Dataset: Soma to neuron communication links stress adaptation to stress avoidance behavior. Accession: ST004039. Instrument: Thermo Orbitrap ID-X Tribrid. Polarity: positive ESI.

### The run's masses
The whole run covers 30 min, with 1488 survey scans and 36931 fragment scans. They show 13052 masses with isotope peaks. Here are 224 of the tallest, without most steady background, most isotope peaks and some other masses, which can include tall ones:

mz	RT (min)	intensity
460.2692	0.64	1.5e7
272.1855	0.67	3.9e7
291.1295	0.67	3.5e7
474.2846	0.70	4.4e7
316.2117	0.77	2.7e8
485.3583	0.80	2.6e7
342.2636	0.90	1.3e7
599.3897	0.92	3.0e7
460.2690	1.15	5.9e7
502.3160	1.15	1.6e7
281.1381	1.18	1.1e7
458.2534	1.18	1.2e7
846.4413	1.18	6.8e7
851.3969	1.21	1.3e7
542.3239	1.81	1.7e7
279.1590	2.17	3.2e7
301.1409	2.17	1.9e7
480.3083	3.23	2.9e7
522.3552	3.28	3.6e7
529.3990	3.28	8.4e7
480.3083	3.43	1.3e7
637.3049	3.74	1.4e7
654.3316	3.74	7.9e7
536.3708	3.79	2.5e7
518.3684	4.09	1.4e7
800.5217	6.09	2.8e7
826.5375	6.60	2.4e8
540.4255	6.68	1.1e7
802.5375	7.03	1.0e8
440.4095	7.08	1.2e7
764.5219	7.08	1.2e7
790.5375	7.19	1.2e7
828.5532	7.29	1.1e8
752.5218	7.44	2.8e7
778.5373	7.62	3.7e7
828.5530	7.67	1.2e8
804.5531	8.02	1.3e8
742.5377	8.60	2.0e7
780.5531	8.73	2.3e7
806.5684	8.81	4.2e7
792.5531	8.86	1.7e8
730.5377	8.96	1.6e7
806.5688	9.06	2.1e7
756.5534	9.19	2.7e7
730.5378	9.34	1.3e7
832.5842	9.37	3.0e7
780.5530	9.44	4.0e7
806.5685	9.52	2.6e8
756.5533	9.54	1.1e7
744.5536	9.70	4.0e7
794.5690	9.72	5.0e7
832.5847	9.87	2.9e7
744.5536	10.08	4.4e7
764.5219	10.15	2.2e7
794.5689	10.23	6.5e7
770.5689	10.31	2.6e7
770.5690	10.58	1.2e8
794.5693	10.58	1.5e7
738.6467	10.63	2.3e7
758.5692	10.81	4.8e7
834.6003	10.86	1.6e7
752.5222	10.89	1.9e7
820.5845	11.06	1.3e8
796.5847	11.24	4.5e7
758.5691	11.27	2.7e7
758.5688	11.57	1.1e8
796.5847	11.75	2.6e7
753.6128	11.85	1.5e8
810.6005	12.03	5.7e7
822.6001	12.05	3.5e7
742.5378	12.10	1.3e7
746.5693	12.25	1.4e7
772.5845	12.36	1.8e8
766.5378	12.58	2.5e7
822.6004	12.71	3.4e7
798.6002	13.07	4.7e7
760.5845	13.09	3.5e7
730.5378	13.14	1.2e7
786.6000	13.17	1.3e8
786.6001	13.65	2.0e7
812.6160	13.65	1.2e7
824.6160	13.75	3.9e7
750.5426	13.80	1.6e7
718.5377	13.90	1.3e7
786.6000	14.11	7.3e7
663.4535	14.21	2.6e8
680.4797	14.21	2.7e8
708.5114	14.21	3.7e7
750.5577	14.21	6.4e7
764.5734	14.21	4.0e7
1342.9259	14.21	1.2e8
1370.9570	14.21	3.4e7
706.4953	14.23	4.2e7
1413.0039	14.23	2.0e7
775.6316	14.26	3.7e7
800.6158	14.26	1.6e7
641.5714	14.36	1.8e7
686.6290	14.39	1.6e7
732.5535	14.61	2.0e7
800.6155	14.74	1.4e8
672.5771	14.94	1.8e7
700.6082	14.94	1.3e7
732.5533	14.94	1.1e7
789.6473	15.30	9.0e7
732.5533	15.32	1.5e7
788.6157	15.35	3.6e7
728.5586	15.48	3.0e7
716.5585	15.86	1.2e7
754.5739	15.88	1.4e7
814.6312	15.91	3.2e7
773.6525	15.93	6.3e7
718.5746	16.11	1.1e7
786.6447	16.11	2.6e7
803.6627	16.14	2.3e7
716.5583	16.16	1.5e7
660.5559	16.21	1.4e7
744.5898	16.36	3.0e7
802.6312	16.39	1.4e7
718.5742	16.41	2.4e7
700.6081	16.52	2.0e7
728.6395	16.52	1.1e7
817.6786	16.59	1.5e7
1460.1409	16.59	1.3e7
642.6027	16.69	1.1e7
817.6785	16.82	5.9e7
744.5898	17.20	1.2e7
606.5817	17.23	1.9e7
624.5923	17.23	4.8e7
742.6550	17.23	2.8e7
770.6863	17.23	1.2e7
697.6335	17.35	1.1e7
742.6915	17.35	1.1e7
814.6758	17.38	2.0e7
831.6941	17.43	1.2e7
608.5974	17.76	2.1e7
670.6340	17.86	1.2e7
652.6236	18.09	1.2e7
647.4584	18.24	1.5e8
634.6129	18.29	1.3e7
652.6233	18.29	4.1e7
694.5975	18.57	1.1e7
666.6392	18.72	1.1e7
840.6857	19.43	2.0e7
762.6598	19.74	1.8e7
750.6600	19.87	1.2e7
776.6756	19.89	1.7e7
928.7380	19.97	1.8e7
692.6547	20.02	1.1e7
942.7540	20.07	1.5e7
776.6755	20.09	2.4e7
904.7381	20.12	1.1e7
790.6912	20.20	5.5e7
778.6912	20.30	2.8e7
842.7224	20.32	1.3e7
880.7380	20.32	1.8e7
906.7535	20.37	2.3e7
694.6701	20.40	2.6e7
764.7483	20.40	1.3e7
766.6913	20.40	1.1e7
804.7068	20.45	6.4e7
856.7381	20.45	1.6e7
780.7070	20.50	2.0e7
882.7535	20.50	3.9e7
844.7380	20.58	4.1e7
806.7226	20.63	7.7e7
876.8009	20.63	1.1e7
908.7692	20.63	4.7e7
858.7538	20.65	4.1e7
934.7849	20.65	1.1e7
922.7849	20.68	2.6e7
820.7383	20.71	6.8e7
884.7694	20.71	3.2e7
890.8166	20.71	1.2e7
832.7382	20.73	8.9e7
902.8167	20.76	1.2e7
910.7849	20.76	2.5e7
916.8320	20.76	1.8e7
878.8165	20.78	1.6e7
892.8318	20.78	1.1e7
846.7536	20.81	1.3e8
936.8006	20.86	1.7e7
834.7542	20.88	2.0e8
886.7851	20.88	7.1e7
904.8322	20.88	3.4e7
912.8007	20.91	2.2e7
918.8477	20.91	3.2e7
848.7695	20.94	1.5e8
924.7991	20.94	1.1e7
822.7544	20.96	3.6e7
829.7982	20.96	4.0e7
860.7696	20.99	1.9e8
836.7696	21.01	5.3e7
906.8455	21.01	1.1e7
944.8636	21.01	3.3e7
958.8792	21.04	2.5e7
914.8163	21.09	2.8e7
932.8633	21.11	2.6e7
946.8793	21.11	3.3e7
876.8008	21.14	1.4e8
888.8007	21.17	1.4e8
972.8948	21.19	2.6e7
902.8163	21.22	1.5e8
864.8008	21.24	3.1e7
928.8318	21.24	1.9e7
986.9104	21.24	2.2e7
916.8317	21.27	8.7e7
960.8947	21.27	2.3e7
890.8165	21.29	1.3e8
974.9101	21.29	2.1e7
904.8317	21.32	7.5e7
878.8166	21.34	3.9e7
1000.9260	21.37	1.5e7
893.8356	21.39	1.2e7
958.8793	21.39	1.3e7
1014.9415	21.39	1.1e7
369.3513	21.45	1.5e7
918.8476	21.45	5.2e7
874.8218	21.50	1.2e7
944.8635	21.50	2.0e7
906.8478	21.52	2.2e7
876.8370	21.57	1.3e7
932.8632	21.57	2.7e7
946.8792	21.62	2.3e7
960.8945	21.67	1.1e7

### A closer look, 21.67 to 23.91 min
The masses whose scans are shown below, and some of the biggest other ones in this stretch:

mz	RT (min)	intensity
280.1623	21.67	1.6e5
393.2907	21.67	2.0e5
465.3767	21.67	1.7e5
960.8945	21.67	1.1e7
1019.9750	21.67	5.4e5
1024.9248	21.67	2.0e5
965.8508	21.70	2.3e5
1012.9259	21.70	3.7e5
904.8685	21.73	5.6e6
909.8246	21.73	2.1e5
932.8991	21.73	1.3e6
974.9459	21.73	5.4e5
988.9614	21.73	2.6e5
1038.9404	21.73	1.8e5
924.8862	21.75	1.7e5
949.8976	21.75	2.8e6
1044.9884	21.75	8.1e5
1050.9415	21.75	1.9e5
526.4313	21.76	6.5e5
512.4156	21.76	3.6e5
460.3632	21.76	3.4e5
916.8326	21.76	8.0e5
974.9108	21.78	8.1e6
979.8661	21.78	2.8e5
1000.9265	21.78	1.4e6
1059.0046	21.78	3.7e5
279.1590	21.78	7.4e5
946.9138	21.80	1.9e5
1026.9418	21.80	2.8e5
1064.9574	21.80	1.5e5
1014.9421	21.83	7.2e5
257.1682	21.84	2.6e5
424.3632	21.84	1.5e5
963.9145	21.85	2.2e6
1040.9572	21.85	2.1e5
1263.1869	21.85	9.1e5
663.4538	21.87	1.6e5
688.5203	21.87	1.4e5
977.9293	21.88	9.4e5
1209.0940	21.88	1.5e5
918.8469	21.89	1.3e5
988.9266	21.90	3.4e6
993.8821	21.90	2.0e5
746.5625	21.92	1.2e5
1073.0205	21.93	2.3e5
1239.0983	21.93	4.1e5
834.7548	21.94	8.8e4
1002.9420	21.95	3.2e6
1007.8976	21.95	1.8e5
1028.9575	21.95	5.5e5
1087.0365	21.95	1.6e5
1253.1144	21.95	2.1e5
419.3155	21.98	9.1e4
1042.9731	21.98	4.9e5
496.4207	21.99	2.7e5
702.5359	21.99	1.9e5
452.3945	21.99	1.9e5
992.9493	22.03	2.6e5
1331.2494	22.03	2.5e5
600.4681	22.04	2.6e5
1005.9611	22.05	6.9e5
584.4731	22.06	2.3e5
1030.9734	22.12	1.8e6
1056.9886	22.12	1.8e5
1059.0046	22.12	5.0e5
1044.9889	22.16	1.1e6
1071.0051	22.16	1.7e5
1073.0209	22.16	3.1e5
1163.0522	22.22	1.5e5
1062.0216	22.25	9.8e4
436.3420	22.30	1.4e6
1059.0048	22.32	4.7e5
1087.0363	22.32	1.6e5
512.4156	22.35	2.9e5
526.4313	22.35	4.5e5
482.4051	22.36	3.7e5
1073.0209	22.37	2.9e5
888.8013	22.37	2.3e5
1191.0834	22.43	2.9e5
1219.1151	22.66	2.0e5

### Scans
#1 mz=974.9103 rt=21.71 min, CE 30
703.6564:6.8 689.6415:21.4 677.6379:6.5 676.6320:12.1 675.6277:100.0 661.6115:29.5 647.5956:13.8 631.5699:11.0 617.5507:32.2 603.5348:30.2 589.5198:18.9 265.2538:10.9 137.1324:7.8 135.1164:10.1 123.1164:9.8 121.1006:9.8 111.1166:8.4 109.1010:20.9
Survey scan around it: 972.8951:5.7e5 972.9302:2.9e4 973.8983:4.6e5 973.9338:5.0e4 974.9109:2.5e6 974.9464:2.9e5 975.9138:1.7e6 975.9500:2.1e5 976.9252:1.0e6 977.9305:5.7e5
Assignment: triacylglycerol; TG 59:2; C62H116O6; [M+NH4]+.
Peak formulas, by exact mass:
  703.6564 C46H87O4+
  689.6415 C45H85O4+
  675.6277 C44H83O4+
  661.6115 C43H81O4+
  647.5956 C42H79O4+
  617.5507 C40H73O4+
  603.5348 C39H71O4+
  137.1324 C10H17+
  135.1164 C10H15+
  123.1164 C9H15+
  121.1006 C9H13+
  111.1166 C8H15+
  109.1010 C8H13+

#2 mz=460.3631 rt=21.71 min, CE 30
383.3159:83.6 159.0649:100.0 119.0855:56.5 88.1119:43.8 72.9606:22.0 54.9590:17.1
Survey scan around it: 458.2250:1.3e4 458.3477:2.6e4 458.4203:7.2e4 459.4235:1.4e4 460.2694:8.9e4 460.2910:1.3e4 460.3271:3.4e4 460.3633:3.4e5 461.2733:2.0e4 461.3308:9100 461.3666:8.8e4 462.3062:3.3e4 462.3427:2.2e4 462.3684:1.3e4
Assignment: Composition C25H50NO6+; not identified further. (p = 0.96).
Peak formulas, by exact mass:
  383.3159 C23H43O4+ loss of C2H7NO2
  159.0649 C7H11O4+
  119.0855 C9H11+

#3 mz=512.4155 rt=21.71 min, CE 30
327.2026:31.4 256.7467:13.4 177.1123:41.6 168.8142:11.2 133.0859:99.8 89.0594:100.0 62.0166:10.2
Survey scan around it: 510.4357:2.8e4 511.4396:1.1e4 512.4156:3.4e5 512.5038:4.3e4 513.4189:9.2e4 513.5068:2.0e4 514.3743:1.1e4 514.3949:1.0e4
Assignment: C26H58NO8+; most likely C26H54O8 as [M+NH4]+. No structure assigned. (p = 0.95). Likely class: Organooxygen compounds.
Peak formulas, by exact mass:
  177.1123 C8H17O4+
  133.0859 C6H13O3+
  89.0594 C4H9O2+

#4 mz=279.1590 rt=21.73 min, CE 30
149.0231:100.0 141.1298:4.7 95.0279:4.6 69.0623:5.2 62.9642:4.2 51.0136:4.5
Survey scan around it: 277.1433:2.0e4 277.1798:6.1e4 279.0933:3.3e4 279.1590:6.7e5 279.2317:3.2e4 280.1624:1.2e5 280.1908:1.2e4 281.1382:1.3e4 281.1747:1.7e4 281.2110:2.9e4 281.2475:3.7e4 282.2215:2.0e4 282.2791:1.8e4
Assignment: Composition C16H23O4+; not identified further. (p = 0.98). Likely class: Benzene and substituted derivatives.
Peak formulas, by exact mass:
  149.0231 C8H5O3+ loss of C8H18O
Structure candidates for C16H22O4 [M+H]+, most likely first:
  Dibutyl phthalate, CCCCOC(=O)c1ccccc1C(=O)OCCCC: 15%
  Diisobutyl phthalate, CC(C)COC(=O)c1ccccc1C(=O)OCC(C)C: 5%
  Octyl hydrogen phthalate, CCCCCCCCOC(=O)c1ccccc1C(=O)O: 5%
  other: 75%

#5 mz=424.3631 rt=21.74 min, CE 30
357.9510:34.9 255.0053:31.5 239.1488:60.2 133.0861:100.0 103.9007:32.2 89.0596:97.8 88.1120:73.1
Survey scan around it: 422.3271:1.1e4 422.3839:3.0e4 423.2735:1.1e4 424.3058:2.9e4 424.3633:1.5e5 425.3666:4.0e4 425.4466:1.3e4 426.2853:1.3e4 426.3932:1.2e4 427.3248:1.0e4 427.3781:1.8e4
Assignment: Composition C22H50NO6+; not identified further. (p = 0.98). Likely class: Organooxygen compounds.
Peak formulas, by exact mass:
  239.1488 C10H23O6+ loss of C12H27N

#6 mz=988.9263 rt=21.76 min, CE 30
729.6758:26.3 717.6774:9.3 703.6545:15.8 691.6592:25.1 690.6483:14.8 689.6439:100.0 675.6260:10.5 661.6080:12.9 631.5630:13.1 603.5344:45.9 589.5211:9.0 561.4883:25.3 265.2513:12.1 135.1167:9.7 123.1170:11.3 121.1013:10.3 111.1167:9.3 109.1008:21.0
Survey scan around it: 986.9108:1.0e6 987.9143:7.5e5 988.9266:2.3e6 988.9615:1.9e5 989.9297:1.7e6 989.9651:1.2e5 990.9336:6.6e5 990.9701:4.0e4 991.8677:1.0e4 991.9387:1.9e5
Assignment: Level 3: TG 60:2 | C63H118O6 | [M+NH4]+.
Peak formulas, by exact mass:
  729.6758 C48H89O4+
  691.6592 C45H87O4+
  689.6439 C45H85O4+
  675.6260 C44H83O4+
  631.5630 C41H75O4+
  603.5344 C39H71O4+
  265.2513 C18H33O+
  135.1167 C10H15+
  123.1170 C9H15+
  121.1013 C9H13+
  111.1167 C8H15+
  109.1008 C8H13+

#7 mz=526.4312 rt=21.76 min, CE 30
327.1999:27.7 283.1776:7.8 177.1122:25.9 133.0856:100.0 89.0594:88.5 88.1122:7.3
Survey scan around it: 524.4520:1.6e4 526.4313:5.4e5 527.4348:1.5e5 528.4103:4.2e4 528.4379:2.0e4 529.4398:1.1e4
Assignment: C27H60NO8+; most likely C27H56O8 as [M+NH4]+. No structure assigned. (p = 0.99). Likely class: Organooxygen compounds.
Peak formulas, by exact mass:
  327.1999 C14H31O8+ loss of C13H29N
Structure candidates for C27H56O8 [M+NH4]+, most likely first:
  CCCCCCCCCCCCCOCCOCCOCCOCCOCCOCCOCCO: 19%
  CCCCCCCCCCCC(C)OCCOCCOCCOCCOCCOCCOCCO (in silico): 10%
  other: 71%

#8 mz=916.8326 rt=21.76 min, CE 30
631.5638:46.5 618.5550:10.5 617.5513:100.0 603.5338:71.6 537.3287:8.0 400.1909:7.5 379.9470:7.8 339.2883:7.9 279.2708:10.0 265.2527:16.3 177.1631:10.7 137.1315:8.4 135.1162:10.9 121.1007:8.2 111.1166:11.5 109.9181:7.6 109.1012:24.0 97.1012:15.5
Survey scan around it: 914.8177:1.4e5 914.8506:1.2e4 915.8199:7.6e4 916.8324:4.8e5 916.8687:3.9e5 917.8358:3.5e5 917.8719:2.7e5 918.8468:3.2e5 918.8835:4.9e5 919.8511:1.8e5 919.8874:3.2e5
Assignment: [M+NH4]+ of TG 55:3, C58H106O6 (rule-based lipid annotation).
Peak formulas, by exact mass:
  631.5638 C41H75O4+
  603.5338 C39H71O4+
  339.2883 C21H39O3+
  265.2527 C18H33O+
  177.1631 C13H21+
  137.1315 C10H17+
  135.1162 C10H15+
  121.1007 C9H13+
  111.1166 C8H15+
  109.1012 C8H13+
  97.1012 C7H13+

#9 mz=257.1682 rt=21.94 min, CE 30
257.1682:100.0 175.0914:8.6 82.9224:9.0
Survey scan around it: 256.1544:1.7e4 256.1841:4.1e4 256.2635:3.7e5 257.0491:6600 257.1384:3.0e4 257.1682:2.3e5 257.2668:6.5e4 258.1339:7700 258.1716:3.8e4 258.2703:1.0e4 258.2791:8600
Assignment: Composition C13H25N2OS+; not identified further. This scan alone may not settle the call.

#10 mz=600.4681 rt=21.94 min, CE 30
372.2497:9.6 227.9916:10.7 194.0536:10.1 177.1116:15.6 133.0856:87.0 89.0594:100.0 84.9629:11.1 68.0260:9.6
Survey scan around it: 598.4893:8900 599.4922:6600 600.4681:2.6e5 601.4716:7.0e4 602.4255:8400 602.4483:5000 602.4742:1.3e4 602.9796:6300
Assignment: [M+NH4]+ of C30H62O10; probably Polidocanol, CCCCCCCCCCCCOCCOCCOCCOCCOCCOCCOCCOCCOCCO or a near isomer. (p = 0.85). Likely class: Organooxygen compounds.
Peak formulas, by exact mass:
  177.1116 C8H17O4+
  133.0856 C6H13O3+
  89.0594 C4H9O2+

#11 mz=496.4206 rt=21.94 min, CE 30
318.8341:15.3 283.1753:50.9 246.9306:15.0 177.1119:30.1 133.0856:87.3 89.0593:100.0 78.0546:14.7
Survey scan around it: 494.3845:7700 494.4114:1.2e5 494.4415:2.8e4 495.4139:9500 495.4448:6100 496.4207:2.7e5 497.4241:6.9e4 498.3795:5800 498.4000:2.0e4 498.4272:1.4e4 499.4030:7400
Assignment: C26H58NO7+; most likely C26H54O7 as [M+NH4]+. No structure assigned. (p = 0.90). Likely class: Organooxygen compounds.
Peak formulas, by exact mass:
  283.1753 C12H27O7+

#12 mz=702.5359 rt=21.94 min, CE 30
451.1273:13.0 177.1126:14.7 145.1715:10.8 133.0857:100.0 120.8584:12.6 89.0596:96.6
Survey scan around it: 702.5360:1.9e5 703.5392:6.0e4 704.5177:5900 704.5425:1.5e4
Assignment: C35H76NO12+; most likely C35H72O12 as [M+NH4]+. No structure assigned. (p = 0.83).
Peak formulas, by exact mass:
  177.1126 C8H17O4+
  133.0857 C6H13O3+
  89.0596 C4H9O2+
Structure candidates for C35H72O12 [M+NH4]+, most likely first:
  CCCCCCCCCCCCCOCCOCCOCCOCCOCCOCCOCCOCCOCCOCCOCCO: 46%
  CC(C)CCCCCCCCCCOCCOCCOCCOCCOCCOCCOCCOCCOCCOCCOCCO: 4%
  other: 50%

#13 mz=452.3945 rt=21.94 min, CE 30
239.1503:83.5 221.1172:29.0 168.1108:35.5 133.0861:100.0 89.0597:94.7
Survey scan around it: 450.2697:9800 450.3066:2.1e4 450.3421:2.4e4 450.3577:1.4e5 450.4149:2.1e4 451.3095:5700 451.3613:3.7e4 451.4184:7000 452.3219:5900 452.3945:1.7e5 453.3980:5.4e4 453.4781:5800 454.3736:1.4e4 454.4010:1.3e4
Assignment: C24H54NO6+; most likely C24H50O6 as [M+NH4]+. No structure assigned. (p = 0.72).
Structure candidates for C24H50O6 [M+NH4]+, most likely first:
  CCCCCCCCCCCCCCOCCOCCOCCOCCOCCO: 26%
  other: 74%

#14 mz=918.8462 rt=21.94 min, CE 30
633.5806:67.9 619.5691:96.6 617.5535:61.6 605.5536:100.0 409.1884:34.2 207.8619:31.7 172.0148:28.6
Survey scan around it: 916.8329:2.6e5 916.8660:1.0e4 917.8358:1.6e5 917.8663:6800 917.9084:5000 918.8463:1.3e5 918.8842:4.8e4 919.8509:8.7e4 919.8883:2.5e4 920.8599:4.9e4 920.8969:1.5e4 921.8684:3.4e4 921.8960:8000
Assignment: Tentative composition C58H112NO6+.

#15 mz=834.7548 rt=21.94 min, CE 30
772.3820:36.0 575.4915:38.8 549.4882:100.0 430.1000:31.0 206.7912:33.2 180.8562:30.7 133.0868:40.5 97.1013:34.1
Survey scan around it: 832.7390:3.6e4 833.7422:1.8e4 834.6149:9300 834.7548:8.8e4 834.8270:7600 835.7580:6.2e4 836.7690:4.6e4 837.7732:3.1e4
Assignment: Tentative composition C52H100NO6+.

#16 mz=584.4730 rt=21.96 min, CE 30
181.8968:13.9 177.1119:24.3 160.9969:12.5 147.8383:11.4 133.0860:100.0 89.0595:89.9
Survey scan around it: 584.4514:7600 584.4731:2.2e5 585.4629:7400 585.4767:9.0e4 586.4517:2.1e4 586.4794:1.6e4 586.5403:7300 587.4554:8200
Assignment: Tentatively CCCCCCCCCCCCCCOCCOCCOCCOCCOCCOCCOCCOCCO or a related isomer (C30H62O9, [M+NH4]+). (p = 0.59). Likely class: Organooxygen compounds.
Peak formulas, by exact mass:
  177.1119 C8H17O4+
  133.0860 C6H13O3+
  89.0595 C4H9O2+

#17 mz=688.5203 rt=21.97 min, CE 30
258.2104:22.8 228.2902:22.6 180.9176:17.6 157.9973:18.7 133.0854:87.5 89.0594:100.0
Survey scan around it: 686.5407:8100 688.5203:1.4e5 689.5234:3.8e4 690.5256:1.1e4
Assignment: Tentative composition C34H74NO12+. (p = 0.69).
Peak formulas, by exact mass:
  133.0854 C6H13O3+
  89.0594 C4H9O2+
Structure candidates for C34H70O12 [M+NH4]+, most likely first:
  CCCCCCCCCCCCOCCOCCOCCOCCOCCOCCOCCOCCOCCOCCOCCO: 16%
  CCCCCCCOCCOCCOCCOCCOCCOCCOCCOCCOCCOCCOCCOCCCCC: 3%
  other: 81%

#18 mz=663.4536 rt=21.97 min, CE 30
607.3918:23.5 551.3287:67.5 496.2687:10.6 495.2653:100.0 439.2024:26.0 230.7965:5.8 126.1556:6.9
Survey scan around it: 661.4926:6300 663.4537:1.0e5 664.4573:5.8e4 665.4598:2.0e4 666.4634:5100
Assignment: Likely Tris(2,4-di-tert-butylphenyl)phosphate, CC(C)(C)c1ccc(OP(=O)(Oc2ccc(C(C)(C)C)cc2C(C)(C)C)Oc2ccc(C(C)(C)C)cc2C(C)(C)C)c(C(C)(C)C)c1 (C42H63O4P, [M+H]+). (p = 0.81). Likely class: Organic phosphoric acids and derivatives.
Peak formulas, by exact mass:
  551.3287 C34H48O4P+ loss of C8H16
  495.2653 C30H40O4P+ loss of C12H24
  439.2024 C26H32O4P+
Structure candidates for C42H63O4P [M+H]+, most likely first:
  Tris(2,4-di-tert-butylphenyl)phosphate, CC(C)(C)c1ccc(OP(=O)(Oc2ccc(C(C)(C)C)cc2C(C)(C)C)Oc2ccc(C(C)(C)C)cc2C(C)(C)C)c(C(C)(C)C)c1: 81%
  other: 19%

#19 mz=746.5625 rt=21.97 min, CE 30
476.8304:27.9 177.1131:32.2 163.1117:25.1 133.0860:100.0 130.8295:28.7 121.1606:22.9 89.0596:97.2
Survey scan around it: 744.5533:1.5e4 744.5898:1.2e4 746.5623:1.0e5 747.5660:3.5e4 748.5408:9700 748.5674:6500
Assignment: Tentative composition C37H80NO13+. (p = 0.56).
Peak formulas, by exact mass:
  163.1117 C11H15O+
  133.0860 C6H13O3+
  89.0596 C4H9O2+
Structure candidates for C37H76O13 [M+NH4]+, most likely first:
  CCCCCCCCCCCCCOCCOCCOCCOCCOCCOCCOCCOCCOCCOCCOCCOCCO: 10%
  other: 90%

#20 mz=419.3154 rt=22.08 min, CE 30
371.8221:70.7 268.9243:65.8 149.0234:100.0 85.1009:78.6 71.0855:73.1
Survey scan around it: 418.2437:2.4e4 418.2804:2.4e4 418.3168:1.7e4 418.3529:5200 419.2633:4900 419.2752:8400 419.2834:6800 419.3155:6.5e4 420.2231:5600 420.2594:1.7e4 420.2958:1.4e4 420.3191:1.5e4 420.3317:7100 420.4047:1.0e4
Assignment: C26H43O4+; most likely C26H42O4 as [M+H]+. No structure assigned. (p = 0.94).
Peak formulas, by exact mass:
  149.0234 C8H5O3+
  85.1009 C6H13+
  71.0855 C5H11+
Structure candidates for C26H42O4 [M+H]+, most likely first:
  Maxacalcitol, C=C1C(=CC=C2CCCC3(C)C2CCC3C(C)OCCC(C)(C)O)CC(O)CC1O: 32%
  other: 68%

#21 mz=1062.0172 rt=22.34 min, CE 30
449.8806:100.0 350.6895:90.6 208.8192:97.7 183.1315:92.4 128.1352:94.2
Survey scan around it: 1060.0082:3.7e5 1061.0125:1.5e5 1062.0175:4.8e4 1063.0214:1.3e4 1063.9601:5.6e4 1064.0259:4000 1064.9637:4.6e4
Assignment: Composition C67H133N2O6+; not identified further. Another ion of the same compound would help confirm this. Some main peaks are unassigned, so the spectrum may be mixed.

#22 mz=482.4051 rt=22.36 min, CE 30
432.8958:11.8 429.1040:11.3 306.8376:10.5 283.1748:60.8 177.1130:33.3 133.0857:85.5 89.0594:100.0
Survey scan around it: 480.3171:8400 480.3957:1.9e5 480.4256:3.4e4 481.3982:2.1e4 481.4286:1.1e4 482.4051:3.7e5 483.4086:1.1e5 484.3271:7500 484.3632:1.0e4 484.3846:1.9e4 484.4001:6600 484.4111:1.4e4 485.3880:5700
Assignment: C25H56NO7+; most likely C25H52O7 as [M+NH4]+. No structure assigned. (p = 0.93).
Peak formulas, by exact mass:
  283.1748 C12H27O7+ loss of C13H29N
Structure candidates for C25H52O7 [M+NH4]+, most likely first:
  CCCCCCCCCCCCCOCCOCCOCCOCCOCCOCCO: 28%
  CCCCCCCCCCCC(C)OCCOCCOCCOCCOCCOCCO (in silico): 6%
  other: 66%

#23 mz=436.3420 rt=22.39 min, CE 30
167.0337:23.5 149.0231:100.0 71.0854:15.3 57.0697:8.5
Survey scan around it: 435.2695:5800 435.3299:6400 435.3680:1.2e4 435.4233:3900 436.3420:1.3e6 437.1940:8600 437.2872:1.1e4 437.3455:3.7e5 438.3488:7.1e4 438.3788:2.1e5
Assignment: C26H46NO4+; most likely C26H42O4 as [M+NH4]+. No structure assigned. (p = 0.97).
Peak formulas, by exact mass:
  167.0337 C8H7O4+
  149.0231 C8H5O3+
  71.0854 C5H11+
  57.0697 C4H9+

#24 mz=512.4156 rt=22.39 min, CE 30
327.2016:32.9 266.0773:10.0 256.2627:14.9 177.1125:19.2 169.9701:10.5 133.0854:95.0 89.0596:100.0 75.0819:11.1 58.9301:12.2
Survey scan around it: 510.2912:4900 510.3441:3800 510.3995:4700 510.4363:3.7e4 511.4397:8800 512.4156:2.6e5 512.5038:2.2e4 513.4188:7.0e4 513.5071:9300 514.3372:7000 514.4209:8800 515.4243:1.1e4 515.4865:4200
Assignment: C26H58NO8+; most likely C26H54O8 as [M+NH4]+. No structure assigned. (p = 0.94).
Peak formulas, by exact mass:
  327.2016 C14H31O8+ loss of C12H27N
  256.2627 C16H34NO+
  177.1125 C8H17O4+
  133.0854 C6H13O3+
  89.0596 C4H9O2+

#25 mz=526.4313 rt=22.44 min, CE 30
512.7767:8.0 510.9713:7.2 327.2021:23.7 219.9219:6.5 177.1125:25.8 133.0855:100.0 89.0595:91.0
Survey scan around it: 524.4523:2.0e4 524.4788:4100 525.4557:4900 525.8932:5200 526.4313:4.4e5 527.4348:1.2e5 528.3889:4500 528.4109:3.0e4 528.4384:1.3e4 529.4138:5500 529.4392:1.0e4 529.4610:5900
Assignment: C27H60NO8+; most likely C27H56O8 as [M+NH4]+. No structure assigned. (p = 0.97). Likely class: Organooxygen compounds.
Structure candidates for C27H56O8 [M+NH4]+, most likely first:
  CCCCCCCCCCCCCOCCOCCOCCOCCOCCOCCOCCO: 19%
  CCCCCCCCCCCC(C)OCCOCCOCCOCCOCCOCCOCCO (in silico): 10%
  other: 71%

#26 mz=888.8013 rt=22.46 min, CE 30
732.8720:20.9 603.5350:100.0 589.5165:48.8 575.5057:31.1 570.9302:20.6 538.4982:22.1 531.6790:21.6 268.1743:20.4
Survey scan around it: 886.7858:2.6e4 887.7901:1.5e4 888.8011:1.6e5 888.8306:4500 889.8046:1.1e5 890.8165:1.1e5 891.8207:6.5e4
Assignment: Composition C56H106NO6+; not identified further. (p = 0.98). Likely class: Glycerolipids.
Peak formulas, by exact mass:
  603.5350 C39H71O4+
  589.5165 C38H69O4+
  268.1743 C11H26NO6+

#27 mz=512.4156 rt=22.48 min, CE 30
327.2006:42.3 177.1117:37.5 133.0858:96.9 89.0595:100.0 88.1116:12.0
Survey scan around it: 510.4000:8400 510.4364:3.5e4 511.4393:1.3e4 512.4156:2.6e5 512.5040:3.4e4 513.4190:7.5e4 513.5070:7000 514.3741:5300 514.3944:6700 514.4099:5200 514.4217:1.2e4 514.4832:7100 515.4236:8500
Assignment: C26H58NO8+; most likely C26H54O8 as [M+NH4]+. No structure assigned. (p = 0.96). Likely class: Organooxygen compounds.
Peak formulas, by exact mass:
  327.2006 C14H31O8+ loss of C12H27N
  177.1117 C8H17O4+
  133.0858 C6H13O3+
  89.0595 C4H9O2+

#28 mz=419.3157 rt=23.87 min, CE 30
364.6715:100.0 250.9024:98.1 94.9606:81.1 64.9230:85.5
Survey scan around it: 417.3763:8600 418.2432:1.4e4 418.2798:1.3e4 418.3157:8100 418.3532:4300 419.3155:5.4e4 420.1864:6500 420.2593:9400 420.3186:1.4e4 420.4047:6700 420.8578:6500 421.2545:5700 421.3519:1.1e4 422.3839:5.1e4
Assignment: Composition C26H43O4+; not identified further. This scan alone may not settle the call. Some main peaks are unassigned, so the spectrum may be mixed.

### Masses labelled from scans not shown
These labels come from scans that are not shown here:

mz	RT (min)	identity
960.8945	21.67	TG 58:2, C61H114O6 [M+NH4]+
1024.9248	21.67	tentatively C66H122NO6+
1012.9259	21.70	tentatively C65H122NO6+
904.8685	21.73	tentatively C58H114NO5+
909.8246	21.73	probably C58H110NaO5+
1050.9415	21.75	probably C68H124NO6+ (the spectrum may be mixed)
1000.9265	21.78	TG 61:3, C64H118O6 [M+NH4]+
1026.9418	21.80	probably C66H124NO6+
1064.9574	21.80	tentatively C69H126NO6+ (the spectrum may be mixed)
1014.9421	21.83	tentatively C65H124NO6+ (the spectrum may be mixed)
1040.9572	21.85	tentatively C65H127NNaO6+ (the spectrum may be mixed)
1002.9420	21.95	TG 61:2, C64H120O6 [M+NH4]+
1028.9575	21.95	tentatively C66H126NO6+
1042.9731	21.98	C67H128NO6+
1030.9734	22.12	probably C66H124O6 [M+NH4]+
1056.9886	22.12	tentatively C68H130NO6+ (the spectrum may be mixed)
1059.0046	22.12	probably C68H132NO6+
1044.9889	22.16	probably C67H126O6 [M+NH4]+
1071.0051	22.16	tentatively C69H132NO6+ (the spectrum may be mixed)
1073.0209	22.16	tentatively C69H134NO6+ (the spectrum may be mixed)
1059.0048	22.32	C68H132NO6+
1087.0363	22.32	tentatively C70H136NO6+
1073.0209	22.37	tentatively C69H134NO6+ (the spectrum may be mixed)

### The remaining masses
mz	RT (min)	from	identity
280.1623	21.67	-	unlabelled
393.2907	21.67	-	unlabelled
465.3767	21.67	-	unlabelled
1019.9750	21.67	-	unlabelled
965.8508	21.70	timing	probably [M+Na]+ of the molecule that gives 960.8945 (TG 58:2)
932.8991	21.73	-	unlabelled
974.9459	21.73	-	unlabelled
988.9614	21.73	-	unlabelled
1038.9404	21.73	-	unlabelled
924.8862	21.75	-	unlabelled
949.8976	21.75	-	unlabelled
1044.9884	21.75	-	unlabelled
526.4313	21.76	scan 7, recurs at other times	probably C27H56O8 [M+NH4]+ (perhaps background, or a peak's tail)
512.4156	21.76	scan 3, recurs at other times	probably C26H54O8 [M+NH4]+ (perhaps background, or a peak's tail)
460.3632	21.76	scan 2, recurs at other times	C25H50NO6+ (perhaps background, or a peak's tail)
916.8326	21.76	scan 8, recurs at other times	TG 55:3, C58H106O6 [M+NH4]+ (perhaps background, or a peak's tail)
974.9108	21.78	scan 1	TG 59:2, C62H116O6 [M+NH4]+
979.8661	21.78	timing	probably [M+Na]+ of the molecule that gives 974.9108 (TG 59:2)
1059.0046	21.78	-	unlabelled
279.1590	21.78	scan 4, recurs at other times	C16H23O4+ (perhaps background, or a peak's tail)
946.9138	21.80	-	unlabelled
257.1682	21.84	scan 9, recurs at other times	probably C13H25N2OS+ (perhaps background, or a peak's tail)
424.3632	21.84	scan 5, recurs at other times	C22H50NO6+ (perhaps background, or a peak's tail)
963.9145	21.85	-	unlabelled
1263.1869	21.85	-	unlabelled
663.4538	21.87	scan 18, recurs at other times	likely Tris(2,4-di-tert-butylphenyl)phosphate, C42H63O4P [M+H]+, usually a lab contaminant (perhaps background, or a peak's tail)
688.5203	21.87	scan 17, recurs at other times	tentatively C34H74NO12+ (perhaps background, or a peak's tail)
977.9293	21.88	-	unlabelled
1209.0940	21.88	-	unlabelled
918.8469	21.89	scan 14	tentatively C58H112NO6+
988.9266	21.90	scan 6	TG 60:2, C63H118O6 [M+NH4]+
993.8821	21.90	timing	probably [M+Na]+ of the molecule that gives 988.9266 (TG 60:2)
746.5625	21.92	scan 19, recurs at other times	tentatively C37H80NO13+ (perhaps background, or a peak's tail)
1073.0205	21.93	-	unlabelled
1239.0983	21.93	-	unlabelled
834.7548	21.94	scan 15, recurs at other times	tentatively C52H100NO6+ (perhaps background, or a peak's tail)
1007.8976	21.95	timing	probably [M+Na]+ of the molecule that gives 1002.9420 (TG 61:2)
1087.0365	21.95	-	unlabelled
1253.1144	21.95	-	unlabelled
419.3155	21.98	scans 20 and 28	probably C26H42O4 [M+H]+
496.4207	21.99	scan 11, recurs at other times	probably C26H54O7 [M+NH4]+ (perhaps background, or a peak's tail)
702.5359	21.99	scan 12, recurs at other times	probably C35H72O12 [M+NH4]+ (perhaps background, or a peak's tail)
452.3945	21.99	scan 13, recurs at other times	probably C24H50O6 [M+NH4]+ (perhaps background, or a peak's tail)
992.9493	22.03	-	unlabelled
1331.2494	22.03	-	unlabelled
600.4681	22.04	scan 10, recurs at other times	likely Polidocanol or an isomer, C30H62O10 [M+NH4]+, usually a lab contaminant (perhaps background, or a peak's tail)
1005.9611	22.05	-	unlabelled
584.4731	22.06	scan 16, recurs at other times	tentatively CCCCCCCCCCCCCCOCCOCCOCCOCCOCCOCCOCCOCCO or an isomer, C30H62O9 [M+NH4]+, usually a lab contaminant (perhaps background, or a peak's tail)
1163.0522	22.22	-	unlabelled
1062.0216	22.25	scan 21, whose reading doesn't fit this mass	unlabelled
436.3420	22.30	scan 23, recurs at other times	probably C26H42O4 [M+NH4]+ (perhaps background, or a peak's tail)
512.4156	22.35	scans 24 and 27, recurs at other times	probably C26H54O8 [M+NH4]+ (perhaps background, or a peak's tail)
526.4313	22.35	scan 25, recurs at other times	probably C27H56O8 [M+NH4]+ (perhaps background, or a peak's tail)
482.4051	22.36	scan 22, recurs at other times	probably C25H52O7 [M+NH4]+ (perhaps background, or a peak's tail)
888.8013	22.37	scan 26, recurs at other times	C56H106NO6+ (perhaps background, or a peak's tail)
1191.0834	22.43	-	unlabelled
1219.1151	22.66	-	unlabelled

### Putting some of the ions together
- At 21.67 min, 2 masses probably come from one molecule, TG 58:2 (C61H114O6): 960.8945 [M+NH4]+ and 965.8508 [M+Na]+.
- At 21.78 min, 2 masses probably come from one molecule, TG 59:2 (C62H116O6): 974.9108 [M+NH4]+ and 979.8661 [M+Na]+.
- At 21.90 min, 2 masses probably come from one molecule, TG 60:2 (C63H118O6): 988.9266 [M+NH4]+ and 993.8821 [M+Na]+.
- At 21.95 min, 2 masses probably come from one molecule, TG 61:2 (C64H120O6): 1002.9420 [M+NH4]+ and 1007.8976 [M+Na]+.